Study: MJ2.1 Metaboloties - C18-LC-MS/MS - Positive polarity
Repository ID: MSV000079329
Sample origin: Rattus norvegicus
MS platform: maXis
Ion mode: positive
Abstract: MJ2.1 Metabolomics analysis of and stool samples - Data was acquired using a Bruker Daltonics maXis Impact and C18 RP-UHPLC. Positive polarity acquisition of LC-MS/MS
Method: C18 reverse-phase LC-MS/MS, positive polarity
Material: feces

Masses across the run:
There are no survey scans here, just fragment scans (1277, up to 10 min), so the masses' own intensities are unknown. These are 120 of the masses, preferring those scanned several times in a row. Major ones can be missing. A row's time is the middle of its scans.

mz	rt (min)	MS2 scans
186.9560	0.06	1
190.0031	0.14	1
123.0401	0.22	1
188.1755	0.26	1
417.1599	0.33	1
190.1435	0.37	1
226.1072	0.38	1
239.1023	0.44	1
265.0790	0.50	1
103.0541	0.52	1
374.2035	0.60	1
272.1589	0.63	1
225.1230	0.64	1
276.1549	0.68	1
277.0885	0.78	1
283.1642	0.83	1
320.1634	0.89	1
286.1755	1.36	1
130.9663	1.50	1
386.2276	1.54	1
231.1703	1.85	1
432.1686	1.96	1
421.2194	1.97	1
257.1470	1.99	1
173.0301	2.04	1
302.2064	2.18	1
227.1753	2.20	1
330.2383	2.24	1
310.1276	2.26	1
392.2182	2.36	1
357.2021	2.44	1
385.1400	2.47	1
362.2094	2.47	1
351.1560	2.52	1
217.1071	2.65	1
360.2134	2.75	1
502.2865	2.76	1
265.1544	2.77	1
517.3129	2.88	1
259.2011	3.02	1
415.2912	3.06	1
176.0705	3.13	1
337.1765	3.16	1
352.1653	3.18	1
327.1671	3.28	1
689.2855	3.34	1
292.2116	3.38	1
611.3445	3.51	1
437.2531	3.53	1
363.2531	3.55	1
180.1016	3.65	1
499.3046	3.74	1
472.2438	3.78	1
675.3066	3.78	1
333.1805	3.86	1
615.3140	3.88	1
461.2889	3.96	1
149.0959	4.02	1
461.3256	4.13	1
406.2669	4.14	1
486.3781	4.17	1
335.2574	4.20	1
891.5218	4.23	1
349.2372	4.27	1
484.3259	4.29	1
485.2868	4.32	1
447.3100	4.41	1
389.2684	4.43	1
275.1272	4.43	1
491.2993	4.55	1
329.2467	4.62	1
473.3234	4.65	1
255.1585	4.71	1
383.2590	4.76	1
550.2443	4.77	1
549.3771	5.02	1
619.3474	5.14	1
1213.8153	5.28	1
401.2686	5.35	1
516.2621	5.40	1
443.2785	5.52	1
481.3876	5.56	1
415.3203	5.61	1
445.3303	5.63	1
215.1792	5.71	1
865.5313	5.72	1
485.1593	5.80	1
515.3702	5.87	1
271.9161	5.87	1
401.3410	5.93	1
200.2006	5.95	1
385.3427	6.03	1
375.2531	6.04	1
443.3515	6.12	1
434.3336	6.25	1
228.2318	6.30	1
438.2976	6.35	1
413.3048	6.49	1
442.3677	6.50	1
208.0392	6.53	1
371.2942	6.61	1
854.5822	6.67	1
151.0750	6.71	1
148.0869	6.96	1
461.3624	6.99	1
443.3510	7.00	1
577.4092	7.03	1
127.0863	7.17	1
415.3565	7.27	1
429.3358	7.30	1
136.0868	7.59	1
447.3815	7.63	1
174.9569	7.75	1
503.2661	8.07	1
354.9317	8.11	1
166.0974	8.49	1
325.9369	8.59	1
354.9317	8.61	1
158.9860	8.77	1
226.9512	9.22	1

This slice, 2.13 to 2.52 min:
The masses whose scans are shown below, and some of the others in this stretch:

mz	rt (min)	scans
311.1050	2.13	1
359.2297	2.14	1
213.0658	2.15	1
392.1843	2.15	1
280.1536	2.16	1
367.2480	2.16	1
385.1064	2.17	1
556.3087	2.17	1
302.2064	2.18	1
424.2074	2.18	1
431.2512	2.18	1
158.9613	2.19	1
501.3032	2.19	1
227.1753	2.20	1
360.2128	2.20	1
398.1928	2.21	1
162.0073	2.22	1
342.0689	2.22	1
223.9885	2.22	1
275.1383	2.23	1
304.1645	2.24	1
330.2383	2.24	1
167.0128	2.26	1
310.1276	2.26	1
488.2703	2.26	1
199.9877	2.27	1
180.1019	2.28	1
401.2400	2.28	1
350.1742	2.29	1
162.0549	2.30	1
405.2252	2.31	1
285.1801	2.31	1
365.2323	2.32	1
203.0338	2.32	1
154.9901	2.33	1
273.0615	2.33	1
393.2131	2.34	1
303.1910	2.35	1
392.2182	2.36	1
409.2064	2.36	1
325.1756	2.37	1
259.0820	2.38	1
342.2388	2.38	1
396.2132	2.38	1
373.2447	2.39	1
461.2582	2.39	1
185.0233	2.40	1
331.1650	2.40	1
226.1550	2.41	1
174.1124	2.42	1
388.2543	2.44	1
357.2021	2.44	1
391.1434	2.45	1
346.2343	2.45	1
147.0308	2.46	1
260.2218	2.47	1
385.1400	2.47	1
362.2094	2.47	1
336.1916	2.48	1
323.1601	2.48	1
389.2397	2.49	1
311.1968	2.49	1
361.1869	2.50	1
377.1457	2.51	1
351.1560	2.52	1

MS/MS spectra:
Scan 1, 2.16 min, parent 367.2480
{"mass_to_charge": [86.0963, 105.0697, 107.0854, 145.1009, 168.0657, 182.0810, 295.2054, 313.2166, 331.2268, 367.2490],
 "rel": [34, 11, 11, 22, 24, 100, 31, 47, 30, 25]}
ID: Losses from the precursor: 2 H2O to 331.2268, 3 H2O to 313.2166. Low-mass fragments fit 145.1009 C11H13+, 107.0854 C8H11+, 105.0697 C8H9+, 86.0963 C5H12N+. Formula: undetermined. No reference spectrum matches.

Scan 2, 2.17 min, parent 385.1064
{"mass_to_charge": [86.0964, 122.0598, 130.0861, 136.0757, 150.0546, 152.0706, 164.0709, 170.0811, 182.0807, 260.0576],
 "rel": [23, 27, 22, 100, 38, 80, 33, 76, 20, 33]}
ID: Low-mass fragments fit 170.0811 C8H12NO3+, 152.0706 C8H10NO2+, 136.0757 C8H10NO+, 130.0861 C6H12NO2+, 122.0598 C7H8NO+, 86.0964 C5H12N+. Formula: undetermined. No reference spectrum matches.

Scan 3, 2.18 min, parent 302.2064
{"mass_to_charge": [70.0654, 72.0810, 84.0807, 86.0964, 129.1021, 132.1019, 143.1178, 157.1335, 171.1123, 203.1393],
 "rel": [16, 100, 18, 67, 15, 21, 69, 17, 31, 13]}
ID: Likely formula C14H27N3O4 ([M+H]+, ion C14H28N3O4+). (p = 0.98).
Ranked candidates for C14H27N3O4 [M+H]+:
0.17 Ala-Val-Ile, CCC(C)C(NC(=O)C(NC(=O)C(C)N)C(C)C)C(=O)O
0.12 Ala-Val-Leu, CC(C)CC(NC(=O)C(NC(=O)C(C)N)C(C)C)C(=O)O
0.71 not listed
Peak formulas, by exact mass:
203.1393 C9H19N2O3+
171.1123 C8H15N2O2+
157.1335 C8H17N2O+
143.1178 C7H15N2O+
132.1019 C6H14NO2+
129.1021 C6H13N2O+
86.0964 C5H12N+
84.0807 C5H10N+
72.0810 C4H10N+
70.0654 C4H8N+

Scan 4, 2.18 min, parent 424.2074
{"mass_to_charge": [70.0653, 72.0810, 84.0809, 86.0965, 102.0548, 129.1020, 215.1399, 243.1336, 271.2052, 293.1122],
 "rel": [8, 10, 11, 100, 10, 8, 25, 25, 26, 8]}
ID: [M+H]+ of C20H29N3O7; a weak lead is Glu-Leu-Tyr, CC(C)CC(NC(=O)C(N)CCC(=O)O)C(=O)NC(Cc1ccc(O)cc1)C(=O)O or something close to it. (p = 0.52).
Ranked candidates for C20H29N3O7 [M+H]+:
0.07 Glu-Leu-Tyr, CC(C)CC(NC(=O)C(N)CCC(=O)O)C(=O)NC(Cc1ccc(O)cc1)C(=O)O
0.05 Leu-Glu-Tyr, CC(C)CC(N)C(=O)NC(CCC(=O)O)C(=O)NC(Cc1ccc(O)cc1)C(=O)O
0.04 Glu-Ile-Tyr, CCC(C)C(NC(=O)C(N)CCC(=O)O)C(=O)NC(Cc1ccc(O)cc1)C(=O)O
0.03 Ile-Glu-Tyr, CCC(C)C(N)C(=O)NC(CCC(=O)O)C(=O)NC(Cc1ccc(O)cc1)C(=O)O
0.81 not listed
Peak formulas, by exact mass:
293.1122 C14H17N2O5+
271.2052 C19H27O+
243.1336 C11H19N2O4+
215.1399 C10H19N2O3+
129.1020 C6H13N2O+
102.0548 C4H8NO2+
86.0965 C5H12N+
84.0809 C5H10N+
72.0810 C4H10N+
70.0653 C4H8N+

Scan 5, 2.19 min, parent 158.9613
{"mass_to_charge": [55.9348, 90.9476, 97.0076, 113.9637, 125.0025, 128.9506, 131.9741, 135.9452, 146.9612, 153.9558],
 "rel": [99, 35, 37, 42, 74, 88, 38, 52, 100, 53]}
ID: Reads as salt cluster ion. (p = 0.80)

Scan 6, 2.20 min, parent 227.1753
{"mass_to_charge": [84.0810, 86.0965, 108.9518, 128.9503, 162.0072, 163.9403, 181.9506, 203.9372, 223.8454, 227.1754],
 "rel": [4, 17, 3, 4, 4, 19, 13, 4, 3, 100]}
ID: Tentative composition C12H23N2O2+. A better scan would help confirm this.

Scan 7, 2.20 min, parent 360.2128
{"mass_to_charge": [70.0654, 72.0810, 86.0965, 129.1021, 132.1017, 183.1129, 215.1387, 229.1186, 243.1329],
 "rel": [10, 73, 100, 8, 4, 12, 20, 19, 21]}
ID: Likely formula C16H29N3O6 ([M+H]+, ion C16H30N3O6+). (p = 0.98).
Ranked candidates for C16H29N3O6 [M+H]+:
0.43 Ile-Glu-Val, CCC(C)C(N)C(=O)NC(CCC(=O)O)C(=O)NC(C(=O)O)C(C)C
0.09 Leu-Glu-Val, CC(C)CC(N)C(=O)NC(CCC(=O)O)C(=O)NC(C(=O)O)C(C)C
0.48 not listed
Peak formulas, by exact mass:
243.1329 C11H19N2O4+
229.1186 C10H17N2O4+
215.1387 C10H19N2O3+
183.1129 C9H15N2O2+
132.1017 C6H14NO2+
129.1021 C6H13N2O+
86.0965 C5H12N+
72.0810 C4H10N+
70.0654 C4H8N+

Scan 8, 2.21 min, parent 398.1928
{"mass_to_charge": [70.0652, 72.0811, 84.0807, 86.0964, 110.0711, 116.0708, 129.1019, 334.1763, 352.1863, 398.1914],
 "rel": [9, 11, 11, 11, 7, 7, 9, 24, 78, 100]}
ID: Tentative composition C18H28N3O7+. A better scan would help confirm this. (p = 0.70).
Peak formulas, by exact mass:
398.1914 C18H28N3O7+ (precursor)
352.1863 C17H26N3O5+
334.1763 C17H24N3O4+
129.1019 C6H13N2O+
116.0708 C5H10NO2+
110.0711 C5H8N3+
86.0964 C5H12N+
84.0807 C5H10N+
72.0811 C4H10N+
70.0652 C4H8N+

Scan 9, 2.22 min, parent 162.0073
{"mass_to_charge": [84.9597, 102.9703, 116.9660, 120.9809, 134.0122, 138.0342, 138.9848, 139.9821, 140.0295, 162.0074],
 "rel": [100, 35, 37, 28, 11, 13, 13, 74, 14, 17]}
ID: Reads as inorganic or metal-containing ion. (p = 0.80)

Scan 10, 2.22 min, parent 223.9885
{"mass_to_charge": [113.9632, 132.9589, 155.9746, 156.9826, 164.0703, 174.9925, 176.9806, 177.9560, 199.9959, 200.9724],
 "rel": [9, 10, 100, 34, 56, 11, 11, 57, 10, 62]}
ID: Reads as inorganic or metal-containing ion. (p = 0.80)

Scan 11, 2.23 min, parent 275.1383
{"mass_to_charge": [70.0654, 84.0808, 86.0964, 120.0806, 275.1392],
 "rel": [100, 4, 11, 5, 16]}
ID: Tentative composition C15H19N2O3+. (p = 0.73).
Ranked candidates for C15H18N2O3 [M+H]+:
0.09 O=C(O)C1Cc2ccccc2CN1C(=O)C1CCCN1
0.04 O=C(NC1(C(=O)O)Cc2ccccc2C1)C1CCCN1 (in silico)
0.87 not listed
Peak formulas, by exact mass:
275.1392 C15H19N2O3+ (precursor)
120.0806 C8H10N+
86.0964 C5H12N+
84.0808 C5H10N+
70.0654 C4H8N+

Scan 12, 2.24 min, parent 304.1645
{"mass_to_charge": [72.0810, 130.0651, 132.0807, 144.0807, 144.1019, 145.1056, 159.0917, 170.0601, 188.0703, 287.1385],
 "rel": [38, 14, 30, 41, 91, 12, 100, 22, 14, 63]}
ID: Likely Val-trp, CC(C)C(N)C(=O)NC(Cc1c[nH]c2ccccc12)C(=O)O or a close isomer (C16H21N3O3, [M+H]+). (p = 0.71). Likely class: Carboxylic acids and derivatives.
Peak formulas, by exact mass:
287.1385 C16H19N2O3+
188.0703 C11H10NO2+
170.0601 C11H8NO+
159.0917 C10H11N2+
144.1019 C7H14NO2+
144.0807 C10H10N+
132.0807 C9H10N+
130.0651 C9H8N+
72.0810 C4H10N+

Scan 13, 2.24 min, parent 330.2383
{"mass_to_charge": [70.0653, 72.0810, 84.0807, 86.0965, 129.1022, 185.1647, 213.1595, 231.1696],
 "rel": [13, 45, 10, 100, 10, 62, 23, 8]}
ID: Likely formula C16H31N3O4 ([M+H]+, ion C16H32N3O4+). (p = 0.99).
Ranked candidates for C16H31N3O4 [M+H]+:
0.11 Leu-Val-Val, CC(C)CC(N)C(=O)NC(C(=O)NC(C(=O)O)C(C)C)C(C)C
0.05 Ile-Val-Val, CCC(C)C(N)C(=O)NC(C(=O)NC(C(=O)O)C(C)C)C(C)C
0.05 Val-Ile-Val, CCC(C)C(NC(=O)C(N)C(C)C)C(=O)NC(C(=O)O)C(C)C
0.03 Val-Leu-Val, CC(C)CC(NC(=O)C(N)C(C)C)C(=O)NC(C(=O)O)C(C)C
0.76 not listed
Peak formulas, by exact mass:
231.1696 C11H23N2O3+
213.1595 C11H21N2O2+
185.1647 C10H21N2O+
129.1022 C6H13N2O+
86.0965 C5H12N+
84.0807 C5H10N+
72.0810 C4H10N+
70.0653 C4H8N+

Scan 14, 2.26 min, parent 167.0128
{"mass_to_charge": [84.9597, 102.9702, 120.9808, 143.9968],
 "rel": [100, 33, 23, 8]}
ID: Reads as inorganic or metal-containing ion. (p = 0.80)

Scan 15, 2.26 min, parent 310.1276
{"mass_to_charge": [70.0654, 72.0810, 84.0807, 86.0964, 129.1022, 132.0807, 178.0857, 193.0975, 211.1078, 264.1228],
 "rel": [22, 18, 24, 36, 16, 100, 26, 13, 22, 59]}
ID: Losses from the precursor: CH2O2 to 264.1228, C5H8O4 to 178.0857. Candidate ion formulas, none certain: C15H20NO6+ 0.82; C10H21ClN5O4+ 0.15. Top candidate: [M+H]+ of C15H19NO6. Under C15H20NO6+: peaks explained: 264.1228 C14H18NO4+, 178.0857 C10H12NO2+, 132.0807 C9H10N+, 86.0964 C5H12N+, 84.0807 C5H10N+, 72.0810 C4H10N+, 70.0654 C4H8N+. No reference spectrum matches.

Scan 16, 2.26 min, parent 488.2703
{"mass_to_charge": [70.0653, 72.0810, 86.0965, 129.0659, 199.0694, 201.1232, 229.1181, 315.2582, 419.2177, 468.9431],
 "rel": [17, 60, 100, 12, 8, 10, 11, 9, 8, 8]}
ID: Tentative composition C21H38N5O8+. (p = 0.66).
Peak formulas, by exact mass:
229.1181 C10H17N2O4+
201.1232 C9H17N2O3+
129.0659 C5H9N2O2+
86.0965 C5H12N+
72.0810 C4H10N+
70.0653 C4H8N+

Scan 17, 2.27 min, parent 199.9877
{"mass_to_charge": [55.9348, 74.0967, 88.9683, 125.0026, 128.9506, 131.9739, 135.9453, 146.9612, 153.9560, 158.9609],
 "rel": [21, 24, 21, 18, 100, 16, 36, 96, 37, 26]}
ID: Reads as inorganic or metal-containing ion. (p = 0.80)

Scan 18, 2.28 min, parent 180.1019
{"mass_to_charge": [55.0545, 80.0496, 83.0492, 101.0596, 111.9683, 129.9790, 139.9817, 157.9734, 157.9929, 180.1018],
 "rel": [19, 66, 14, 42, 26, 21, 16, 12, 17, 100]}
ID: Tentative composition C10H14NO2+. (p = 0.84).
Ranked candidates for C10H14NO2 [M]+:
0.24 carboxybutylpyridinium, O=C(O)CCCC[n+]1ccccc1
0.76 not listed
Peak formulas, by exact mass:
180.1018 C10H14NO2+ (precursor)
101.0596 C5H9O2+
83.0492 C5H7O+
80.0496 C5H6N+
55.0545 C4H7+

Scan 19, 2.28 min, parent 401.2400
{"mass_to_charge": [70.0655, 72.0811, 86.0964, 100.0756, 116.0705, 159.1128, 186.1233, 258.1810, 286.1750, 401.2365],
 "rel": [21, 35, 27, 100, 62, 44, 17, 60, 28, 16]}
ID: Likely formula C18H32N4O6 ([M+H]+, ion C18H33N4O6+). (p = 0.98). Likely class: Carboxylic acids and derivatives.
Peak formulas, by exact mass:
401.2365 C18H33N4O6+ (precursor)
286.1750 C13H24N3O4+
258.1810 C12H24N3O3+
186.1233 C8H16N3O2+
159.1128 C7H15N2O2+
116.0705 C5H10NO2+
100.0756 C5H10NO+
86.0964 C5H12N+
72.0811 C4H10N+
70.0655 C4H8N+

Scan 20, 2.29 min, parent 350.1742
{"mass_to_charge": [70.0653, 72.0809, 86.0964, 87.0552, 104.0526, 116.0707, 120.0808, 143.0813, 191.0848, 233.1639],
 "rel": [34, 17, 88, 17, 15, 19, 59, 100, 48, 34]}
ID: Likely formula C14H27N3O5S ([M+H]+, ion C14H28N3O5S+). (p = 0.95).
Ranked candidates for C14H27N3O5S [M+H]+:
0.20 Ser-Met-Leu, CSCCC(NC(=O)C(N)CO)C(=O)NC(CC(C)C)C(=O)O
0.10 Ser-Met-Ile, CCC(C)C(NC(=O)C(CCSC)NC(=O)C(N)CO)C(=O)O
0.70 not listed
Peak formulas, by exact mass:
191.0848 C7H15N2O2S+
143.0813 C6H11N2O2+
120.0808 C8H10N+
116.0707 C5H10NO2+
104.0526 C4H10NS+
87.0552 C3H7N2O+
86.0964 C5H12N+
72.0809 C4H10N+
70.0653 C4H8N+

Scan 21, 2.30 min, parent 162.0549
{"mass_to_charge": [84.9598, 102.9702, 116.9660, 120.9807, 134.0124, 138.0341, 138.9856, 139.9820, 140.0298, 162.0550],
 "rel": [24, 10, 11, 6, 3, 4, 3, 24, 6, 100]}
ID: Likely magnesium adduct ion: MgC3H12N3OS+. (p = 0.56)

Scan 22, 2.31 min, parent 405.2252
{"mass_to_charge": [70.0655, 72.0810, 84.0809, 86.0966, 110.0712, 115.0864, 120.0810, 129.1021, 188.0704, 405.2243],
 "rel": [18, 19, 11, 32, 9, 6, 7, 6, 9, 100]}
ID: Low-mass fragments fit 129.1021 C6H13N2O+, 120.0810 C8H10N+, 115.0864 C5H11N2O+, 110.0712 C5H8N3+, 86.0966 C5H12N+, 84.0809 C5H10N+, 72.0810 C4H10N+, 70.0655 C4H8N+. Candidate ion formulas, none certain: C19H29N6O4+ 0.27. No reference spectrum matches.

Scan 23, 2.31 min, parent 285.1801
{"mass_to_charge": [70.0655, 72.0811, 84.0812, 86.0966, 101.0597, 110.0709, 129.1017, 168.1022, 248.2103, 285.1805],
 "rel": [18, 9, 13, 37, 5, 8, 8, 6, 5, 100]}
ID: Tentative composition C14H25N2O4+. (p = 0.70).
Peak formulas, by exact mass:
285.1805 C14H25N2O4+ (precursor)
168.1022 C9H14NO2+
129.1017 C6H13N2O+
101.0597 C5H9O2+
86.0966 C5H12N+
84.0812 C5H10N+
72.0811 C4H10N+
70.0655 C4H8N+

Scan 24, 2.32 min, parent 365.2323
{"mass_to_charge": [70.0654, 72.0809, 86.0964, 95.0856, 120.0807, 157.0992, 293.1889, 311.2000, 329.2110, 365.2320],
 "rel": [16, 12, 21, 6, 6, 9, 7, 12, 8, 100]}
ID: Losses from the precursor: 2 H2O to 329.2110, 3 H2O to 311.2000. Low-mass fragments fit 120.0807 C8H10N+, 95.0856 C7H11+, 86.0964 C5H12N+, 72.0809 C4H10N+, 70.0654 C4H8N+. Formula: undetermined. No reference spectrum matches.

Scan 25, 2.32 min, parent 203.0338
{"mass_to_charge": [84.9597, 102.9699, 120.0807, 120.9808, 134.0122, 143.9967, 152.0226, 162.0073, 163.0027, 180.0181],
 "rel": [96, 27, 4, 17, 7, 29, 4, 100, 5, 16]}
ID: Likely calcium adduct ion: CaC5H11N2O4+. (p = 0.66)

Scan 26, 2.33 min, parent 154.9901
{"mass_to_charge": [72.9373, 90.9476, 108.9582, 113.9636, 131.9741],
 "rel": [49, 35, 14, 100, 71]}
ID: Reads as inorganic or metal-containing ion. (p = 0.80)

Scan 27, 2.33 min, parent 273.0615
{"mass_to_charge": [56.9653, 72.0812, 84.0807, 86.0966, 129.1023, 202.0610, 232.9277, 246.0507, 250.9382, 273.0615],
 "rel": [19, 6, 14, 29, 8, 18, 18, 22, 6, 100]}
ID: Reads as metal adduct ion. (p = 0.52)

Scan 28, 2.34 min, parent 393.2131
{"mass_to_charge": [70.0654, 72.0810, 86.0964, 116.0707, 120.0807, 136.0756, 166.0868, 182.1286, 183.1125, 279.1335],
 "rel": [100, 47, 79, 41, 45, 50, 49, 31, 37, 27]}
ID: [M+H]+ of C19H28N4O5; a weak lead is Leu-Phe-Asn, CC(C)CC(N)C(=O)NC(Cc1ccccc1)C(=O)NC(CC(N)=O)C(=O)O or something close to it. (p = 0.52).
Peak formulas, by exact mass:
279.1335 C14H19N2O4+
183.1125 C9H15N2O2+
182.1286 C9H16N3O+
166.0868 C9H12NO2+
136.0756 C8H10NO+
120.0807 C8H10N+
116.0707 C5H10NO2+
86.0964 C5H12N+
72.0810 C4H10N+
70.0654 C4H8N+

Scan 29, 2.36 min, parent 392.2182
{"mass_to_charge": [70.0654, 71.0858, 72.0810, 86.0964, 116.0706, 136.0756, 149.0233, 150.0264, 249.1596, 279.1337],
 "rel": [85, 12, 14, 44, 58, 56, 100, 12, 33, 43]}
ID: [M+H]+ of C20H29N3O5; a weak lead is Tyr-Leu-Pro, CC(C)CC(NC(=O)C(N)Cc1ccc(O)cc1)C(=O)N1CCCC1C(=O)O or something close to it. (p = 0.52).
Peak formulas, by exact mass:
279.1337 C14H19N2O4+
249.1596 C14H21N2O2+
149.0233 C8H5O3+
136.0756 C8H10NO+
116.0706 C5H10NO2+
86.0964 C5H12N+
72.0810 C4H10N+
71.0858 C5H11+
70.0654 C4H8N+

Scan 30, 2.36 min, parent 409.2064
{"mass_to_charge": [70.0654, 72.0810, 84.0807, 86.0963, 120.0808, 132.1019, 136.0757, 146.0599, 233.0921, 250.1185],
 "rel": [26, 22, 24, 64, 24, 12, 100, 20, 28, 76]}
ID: [M+H]+ of C19H28N4O6; a weak lead is Tyr-Leu-Asn, CC(C)CC(NC(=O)C(N)Cc1ccc(O)cc1)C(=O)NC(CC(N)=O)C(=O)O or something close to it. (p = 0.50).
Peak formulas, by exact mass:
250.1185 C12H16N3O3+
233.0921 C12H13N2O3+
146.0599 C9H8NO+
136.0757 C8H10NO+
132.1019 C6H14NO2+
120.0808 C8H10N+
86.0963 C5H12N+
84.0807 C5H10N+
72.0810 C4H10N+
70.0654 C4H8N+

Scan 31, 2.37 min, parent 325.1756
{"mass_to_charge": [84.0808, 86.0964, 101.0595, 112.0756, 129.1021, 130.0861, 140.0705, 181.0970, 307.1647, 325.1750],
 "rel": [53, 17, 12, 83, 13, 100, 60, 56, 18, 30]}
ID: Tentative composition C16H25N2O5+. (p = 0.63).
Peak formulas, by exact mass:
325.1750 C16H25N2O5+ (precursor)
307.1647 C16H23N2O4+
181.0970 C9H13N2O2+
140.0705 C7H10NO2+
130.0861 C6H12NO2+
129.1021 C6H13N2O+
112.0756 C6H10NO+
101.0595 C5H9O2+
86.0964 C5H12N+
84.0808 C5H10N+

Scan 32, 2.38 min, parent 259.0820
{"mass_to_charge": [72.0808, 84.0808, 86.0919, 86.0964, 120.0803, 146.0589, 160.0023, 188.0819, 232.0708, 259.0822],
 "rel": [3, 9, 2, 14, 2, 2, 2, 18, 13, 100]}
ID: Likely formula C12H10N4O3 ([M+H]+, ion C12H11N4O3+). A better scan would help confirm this. (p = 0.91).
Ranked candidates for C12H10N4O3 [M+H]+:
0.09 8-methoxy-7-methyl-1H-benzo[g]pteridine-2,4-dione, COc1cc2nc3[nH]c(=O)[nH]c(=O)c3nc2cc1C
0.06 11-hydroxylumichrome, Cc1cc2nc3[nH]c(=O)[nH]c(=O)c3nc2cc1CO
0.85 not listed
Peak formulas, by exact mass:
259.0822 C12H11N4O3+ (precursor)
232.0708 C11H10N3O3+
188.0819 C10H10N3O+
146.0589 C7H6N4+•

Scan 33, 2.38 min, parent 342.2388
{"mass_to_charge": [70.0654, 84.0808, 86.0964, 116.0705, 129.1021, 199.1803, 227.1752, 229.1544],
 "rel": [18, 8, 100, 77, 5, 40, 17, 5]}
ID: [M+H]+ of C17H31N3O4; a weak lead is Ile-Ile-Pro, CCC(C)C(N)C(=O)NC(C(=O)N1CCCC1C(=O)O)C(C)CC or something close to it. (p = 0.53).
Ranked candidates for C17H31N3O4 [M+H]+:
0.25 Ile-Ile-Pro, CCC(C)C(N)C(=O)NC(C(=O)N1CCCC1C(=O)O)C(C)CC
0.08 Ile-Leu-Pro, CCC(C)C(N)C(=O)NC(CC(C)C)C(=O)N1CCCC1C(=O)O
0.05 Leu-Ile-Pro, CCC(C)C(NC(=O)C(N)CC(C)C)C(=O)N1CCCC1C(=O)O
0.05 Leu-Leu-Pro, CC(C)CC(N)C(=O)NC(CC(C)C)C(=O)N1CCCC1C(=O)O
0.57 not listed
Peak formulas, by exact mass:
229.1544 C11H21N2O3+
227.1752 C12H23N2O2+
199.1803 C11H23N2O+
129.1021 C6H13N2O+
116.0705 C5H10NO2+
86.0964 C5H12N+
84.0808 C5H10N+
70.0654 C4H8N+

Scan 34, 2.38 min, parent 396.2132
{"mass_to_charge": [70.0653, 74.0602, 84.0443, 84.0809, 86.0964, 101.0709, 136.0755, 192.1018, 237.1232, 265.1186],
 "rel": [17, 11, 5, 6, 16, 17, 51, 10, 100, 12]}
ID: [M+H]+ of C19H29N3O6; a weak lead is Thr-Tyr-Ile, CCC(C)C(NC(=O)C(Cc1ccc(O)cc1)NC(=O)C(N)C(C)O)C(=O)O or something close to it. (p = 0.52).
Peak formulas, by exact mass:
265.1186 C13H17N2O4+
237.1232 C12H17N2O3+
192.1018 C11H14NO2+
136.0755 C8H10NO+
101.0709 C4H9N2O+
86.0964 C5H12N+
84.0809 C5H10N+
84.0443 C4H6NO+
74.0602 C3H8NO+
70.0653 C4H8N+

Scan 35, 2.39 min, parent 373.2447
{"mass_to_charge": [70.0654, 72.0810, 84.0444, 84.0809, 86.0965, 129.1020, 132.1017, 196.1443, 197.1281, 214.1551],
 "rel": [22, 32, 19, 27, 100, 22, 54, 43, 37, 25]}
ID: Likely formula C17H32N4O5 ([M+H]+, ion C17H33N4O5+). (p = 0.99).
Ranked candidates for C17H32N4O5 [M+H]+:
0.08 Gln-Ile-Leu, CCC(C)C(NC(=O)C(N)CCC(N)=O)C(=O)NC(CC(C)C)C(=O)O
0.05 Gln-Leu-Ile, CCC(C)C(NC(=O)C(CC(C)C)NC(=O)C(N)CCC(N)=O)C(=O)O
0.05 Gln-Leu-Leu, CC(C)CC(NC(=O)C(CC(C)C)NC(=O)C(N)CCC(N)=O)C(=O)O
0.82 not listed
Peak formulas, by exact mass:
214.1551 C10H20N3O2+
197.1281 C10H17N2O2+
196.1443 C10H18N3O+
132.1017 C6H14NO2+
129.1020 C6H13N2O+
86.0965 C5H12N+
84.0809 C5H10N+
84.0444 C4H6NO+
72.0810 C4H10N+
70.0654 C4H8N+

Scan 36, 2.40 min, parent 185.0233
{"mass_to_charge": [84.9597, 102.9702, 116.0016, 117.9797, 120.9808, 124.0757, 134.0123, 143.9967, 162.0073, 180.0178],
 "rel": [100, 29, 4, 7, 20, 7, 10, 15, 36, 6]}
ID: Likely calcium adduct ion: CaC5H9N2O3+. (p = 0.93)

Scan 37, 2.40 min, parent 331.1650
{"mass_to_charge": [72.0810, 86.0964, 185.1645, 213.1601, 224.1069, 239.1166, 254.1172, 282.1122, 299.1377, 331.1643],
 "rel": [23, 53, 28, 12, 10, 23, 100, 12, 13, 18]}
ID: Candidate ion formulas, none certain: C18H23N2O4+ 0.56. Top candidate: [M+H]+ of C18H22N2O4. Under C18H23N2O4+: assigned product ions: 282.1122 C17H16NO3+, 254.1172 C16H16NO2+, 224.1069 C15H14NO+, 86.0964 C5H12N+, 72.0810 C4H10N+. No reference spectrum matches.

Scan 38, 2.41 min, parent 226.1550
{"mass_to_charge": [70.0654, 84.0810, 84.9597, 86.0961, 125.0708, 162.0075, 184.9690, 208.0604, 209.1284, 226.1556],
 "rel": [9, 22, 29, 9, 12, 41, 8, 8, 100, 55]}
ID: Tentative composition C11H20N3O2+. (p = 0.60).
Ranked candidates for C11H19N3O2 [M+H]+:
0.35 NCCCCC1NC(=O)C2CCCN2C1=O
0.65 not listed
Peak formulas, by exact mass:
226.1556 C11H20N3O2+ (precursor)
209.1284 C11H17N2O2+
125.0708 C6H9N2O+
86.0961 C5H12N+
84.0810 C5H10N+
70.0654 C4H8N+

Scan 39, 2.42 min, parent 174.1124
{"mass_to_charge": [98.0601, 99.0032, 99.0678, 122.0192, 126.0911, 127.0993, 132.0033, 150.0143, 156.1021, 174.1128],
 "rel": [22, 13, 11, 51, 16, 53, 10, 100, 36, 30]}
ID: Likely formula C8H15NO3 ([M+H]+, ion C8H16NO3+). Some main peaks are unassigned, so the spectrum may be mixed.

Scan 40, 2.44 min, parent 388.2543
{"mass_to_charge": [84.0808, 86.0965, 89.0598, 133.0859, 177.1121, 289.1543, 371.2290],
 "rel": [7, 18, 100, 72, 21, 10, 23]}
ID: [M+NH4]+ of C16H34O9, probably Octaethylene glycol, OCCOCCOCCOCCOCCOCCOCCOCCO. (p = 0.89).
Ranked candidates for C16H34O9 [M+NH4]+:
0.89 Octaethylene glycol, OCCOCCOCCOCCOCCOCCOCCOCCO
0.11 not listed
Peak formulas, by exact mass:
177.1121 C8H17O4+ (*CCOCCOCCOCCO)
133.0859 C6H13O3+ (*CCOCCOCCO)
89.0598 C4H9O2+ (*CCOCCO)

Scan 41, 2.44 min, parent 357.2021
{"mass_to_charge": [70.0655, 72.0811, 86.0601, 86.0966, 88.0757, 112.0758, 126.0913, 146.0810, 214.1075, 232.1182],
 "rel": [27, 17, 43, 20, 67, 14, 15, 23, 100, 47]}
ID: Tentative composition C17H29N2O6+. Another ion of the same compound would help confirm this. (p = 0.59).
Peak formulas, by exact mass:
232.1182 C10H18NO5+
214.1075 C10H16NO4+
146.0810 C6H12NO3+
126.0913 C7H12NO+
112.0758 C6H10NO+
88.0757 C4H10NO+
86.0966 C5H12N+
86.0601 C4H8NO+
72.0811 C4H10N+
70.0655 C4H8N+

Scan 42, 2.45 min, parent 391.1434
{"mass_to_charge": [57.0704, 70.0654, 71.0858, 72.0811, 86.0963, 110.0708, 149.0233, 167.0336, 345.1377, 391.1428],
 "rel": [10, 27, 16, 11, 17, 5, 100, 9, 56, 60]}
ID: Losses from the precursor: CH2O2 to 345.1377. Candidate ion formulas, none certain: C18H23N4O4S+ 0.78. Top candidate: [M+H]+ of C18H22N4O4S. Under C18H23N4O4S+: assigned product ions: 345.1377 C17H21N4O2S+, 167.0336 C8H7O4+, 149.0233 C8H5O3+, 110.0708 C5H8N3+, 86.0963 C5H12N+, 72.0811 C4H10N+, 71.0858 C5H11+, 70.0654 C4H8N+, 57.0704 C4H9+. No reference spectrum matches.

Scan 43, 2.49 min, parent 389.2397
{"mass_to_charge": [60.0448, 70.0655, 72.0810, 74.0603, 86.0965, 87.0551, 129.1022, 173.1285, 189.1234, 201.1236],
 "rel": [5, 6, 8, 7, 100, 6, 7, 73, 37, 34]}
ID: Likely formula C17H32N4O6 ([M+H]+, ion C17H33N4O6+). (p = 0.97). Likely class: Polypeptides.
Ranked candidates for C17H32N4O6 [M+H]+:
0.12 CC(C)CC(NC(=O)C(N)CO)C(=O)NC(CC(C)C)C(=O)NCC(=O)O (in silico)
0.03 CCC(C)C(NC(=O)C(N)CO)C(=O)NC(CC(C)C)C(=O)NCC(=O)O (in silico)
0.85 not listed
Peak formulas, by exact mass:
201.1236 C9H17N2O3+
189.1234 C8H17N2O3+
173.1285 C8H17N2O2+
129.1022 C6H13N2O+
87.0551 C3H7N2O+
86.0965 C5H12N+
74.0603 C3H8NO+
72.0810 C4H10N+
70.0655 C4H8N+
60.0448 C2H6NO+

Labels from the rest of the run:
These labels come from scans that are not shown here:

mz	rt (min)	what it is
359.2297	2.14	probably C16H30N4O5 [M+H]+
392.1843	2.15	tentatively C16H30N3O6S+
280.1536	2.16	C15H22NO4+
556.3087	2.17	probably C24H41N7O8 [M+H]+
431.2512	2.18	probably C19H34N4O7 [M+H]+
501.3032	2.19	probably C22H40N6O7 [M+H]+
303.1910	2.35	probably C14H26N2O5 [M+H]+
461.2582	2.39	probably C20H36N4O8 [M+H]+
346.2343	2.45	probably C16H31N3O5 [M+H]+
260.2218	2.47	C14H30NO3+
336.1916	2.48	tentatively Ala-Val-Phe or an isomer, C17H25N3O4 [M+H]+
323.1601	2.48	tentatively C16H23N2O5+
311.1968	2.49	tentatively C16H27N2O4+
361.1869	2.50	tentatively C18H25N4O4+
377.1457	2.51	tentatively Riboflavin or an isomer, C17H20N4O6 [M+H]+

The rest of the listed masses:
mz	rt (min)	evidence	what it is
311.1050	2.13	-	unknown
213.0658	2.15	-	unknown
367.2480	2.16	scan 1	unknown
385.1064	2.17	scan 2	unknown
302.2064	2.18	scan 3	probably C14H27N3O4 [M+H]+
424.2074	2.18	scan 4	tentatively Glu-Leu-Tyr or an isomer, C20H29N3O7 [M+H]+
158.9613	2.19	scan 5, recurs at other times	probably a salt cluster ion (perhaps background, or a peak's tail)
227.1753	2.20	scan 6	tentatively C12H23N2O2+
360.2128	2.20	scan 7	probably C16H29N3O6 [M+H]+
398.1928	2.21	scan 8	tentatively C18H28N3O7+
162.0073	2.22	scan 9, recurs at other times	probably an inorganic or metal-containing ion (perhaps background, or a peak's tail)
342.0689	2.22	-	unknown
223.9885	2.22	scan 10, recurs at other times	probably an inorganic or metal-containing ion (perhaps background, or a peak's tail)
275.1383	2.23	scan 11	tentatively C15H19N2O3+
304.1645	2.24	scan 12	likely Val-trp or an isomer, C16H21N3O3 [M+H]+
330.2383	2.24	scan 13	probably C16H31N3O4 [M+H]+
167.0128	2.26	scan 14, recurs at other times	probably an inorganic or metal-containing ion (perhaps background, or a peak's tail)
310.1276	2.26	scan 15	unknown
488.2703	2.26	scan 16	tentatively C21H38N5O8+
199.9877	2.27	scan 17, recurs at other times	probably an inorganic or metal-containing ion (perhaps background, or a peak's tail)
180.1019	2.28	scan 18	tentatively C10H14NO2+
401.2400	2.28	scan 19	probably C18H32N4O6 [M+H]+
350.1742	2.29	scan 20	probably C14H27N3O5S [M+H]+
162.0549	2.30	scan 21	probably a magnesium adduct ion
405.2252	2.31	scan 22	unknown
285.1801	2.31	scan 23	tentatively C14H25N2O4+
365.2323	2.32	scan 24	unknown
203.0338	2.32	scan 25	probably a calcium adduct ion
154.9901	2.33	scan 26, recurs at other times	probably an inorganic or metal-containing ion (perhaps background, or a peak's tail)
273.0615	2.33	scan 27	probably a metal adduct ion
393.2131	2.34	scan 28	tentatively Leu-Phe-Asn or an isomer, C19H28N4O5 [M+H]+
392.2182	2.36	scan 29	tentatively Tyr-Leu-Pro or an isomer, C20H29N3O5 [M+H]+
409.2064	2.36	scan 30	tentatively Tyr-Leu-Asn or an isomer, C19H28N4O6 [M+H]+
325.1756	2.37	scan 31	tentatively C16H25N2O5+
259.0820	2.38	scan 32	probably C12H10N4O3 [M+H]+
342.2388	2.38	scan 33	tentatively Ile-Ile-Pro or an isomer, C17H31N3O4 [M+H]+
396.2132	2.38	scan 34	tentatively Thr-Tyr-Ile or an isomer, C19H29N3O6 [M+H]+
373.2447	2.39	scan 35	probably C17H32N4O5 [M+H]+
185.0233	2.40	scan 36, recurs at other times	probably a calcium adduct ion (perhaps background, or a peak's tail)
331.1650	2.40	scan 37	unknown
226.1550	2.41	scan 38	tentatively C11H20N3O2+
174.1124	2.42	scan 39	probably C8H15NO3 [M+H]+ (the spectrum may be mixed)
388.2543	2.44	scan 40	likely Octaethylene glycol, C16H34O9 [M+NH4]+, usually a lab contaminant
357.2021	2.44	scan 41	tentatively C17H29N2O6+
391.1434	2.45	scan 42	unknown
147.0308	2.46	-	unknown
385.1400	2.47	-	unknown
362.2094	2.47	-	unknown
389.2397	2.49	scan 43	probably C17H32N4O6 [M+H]+
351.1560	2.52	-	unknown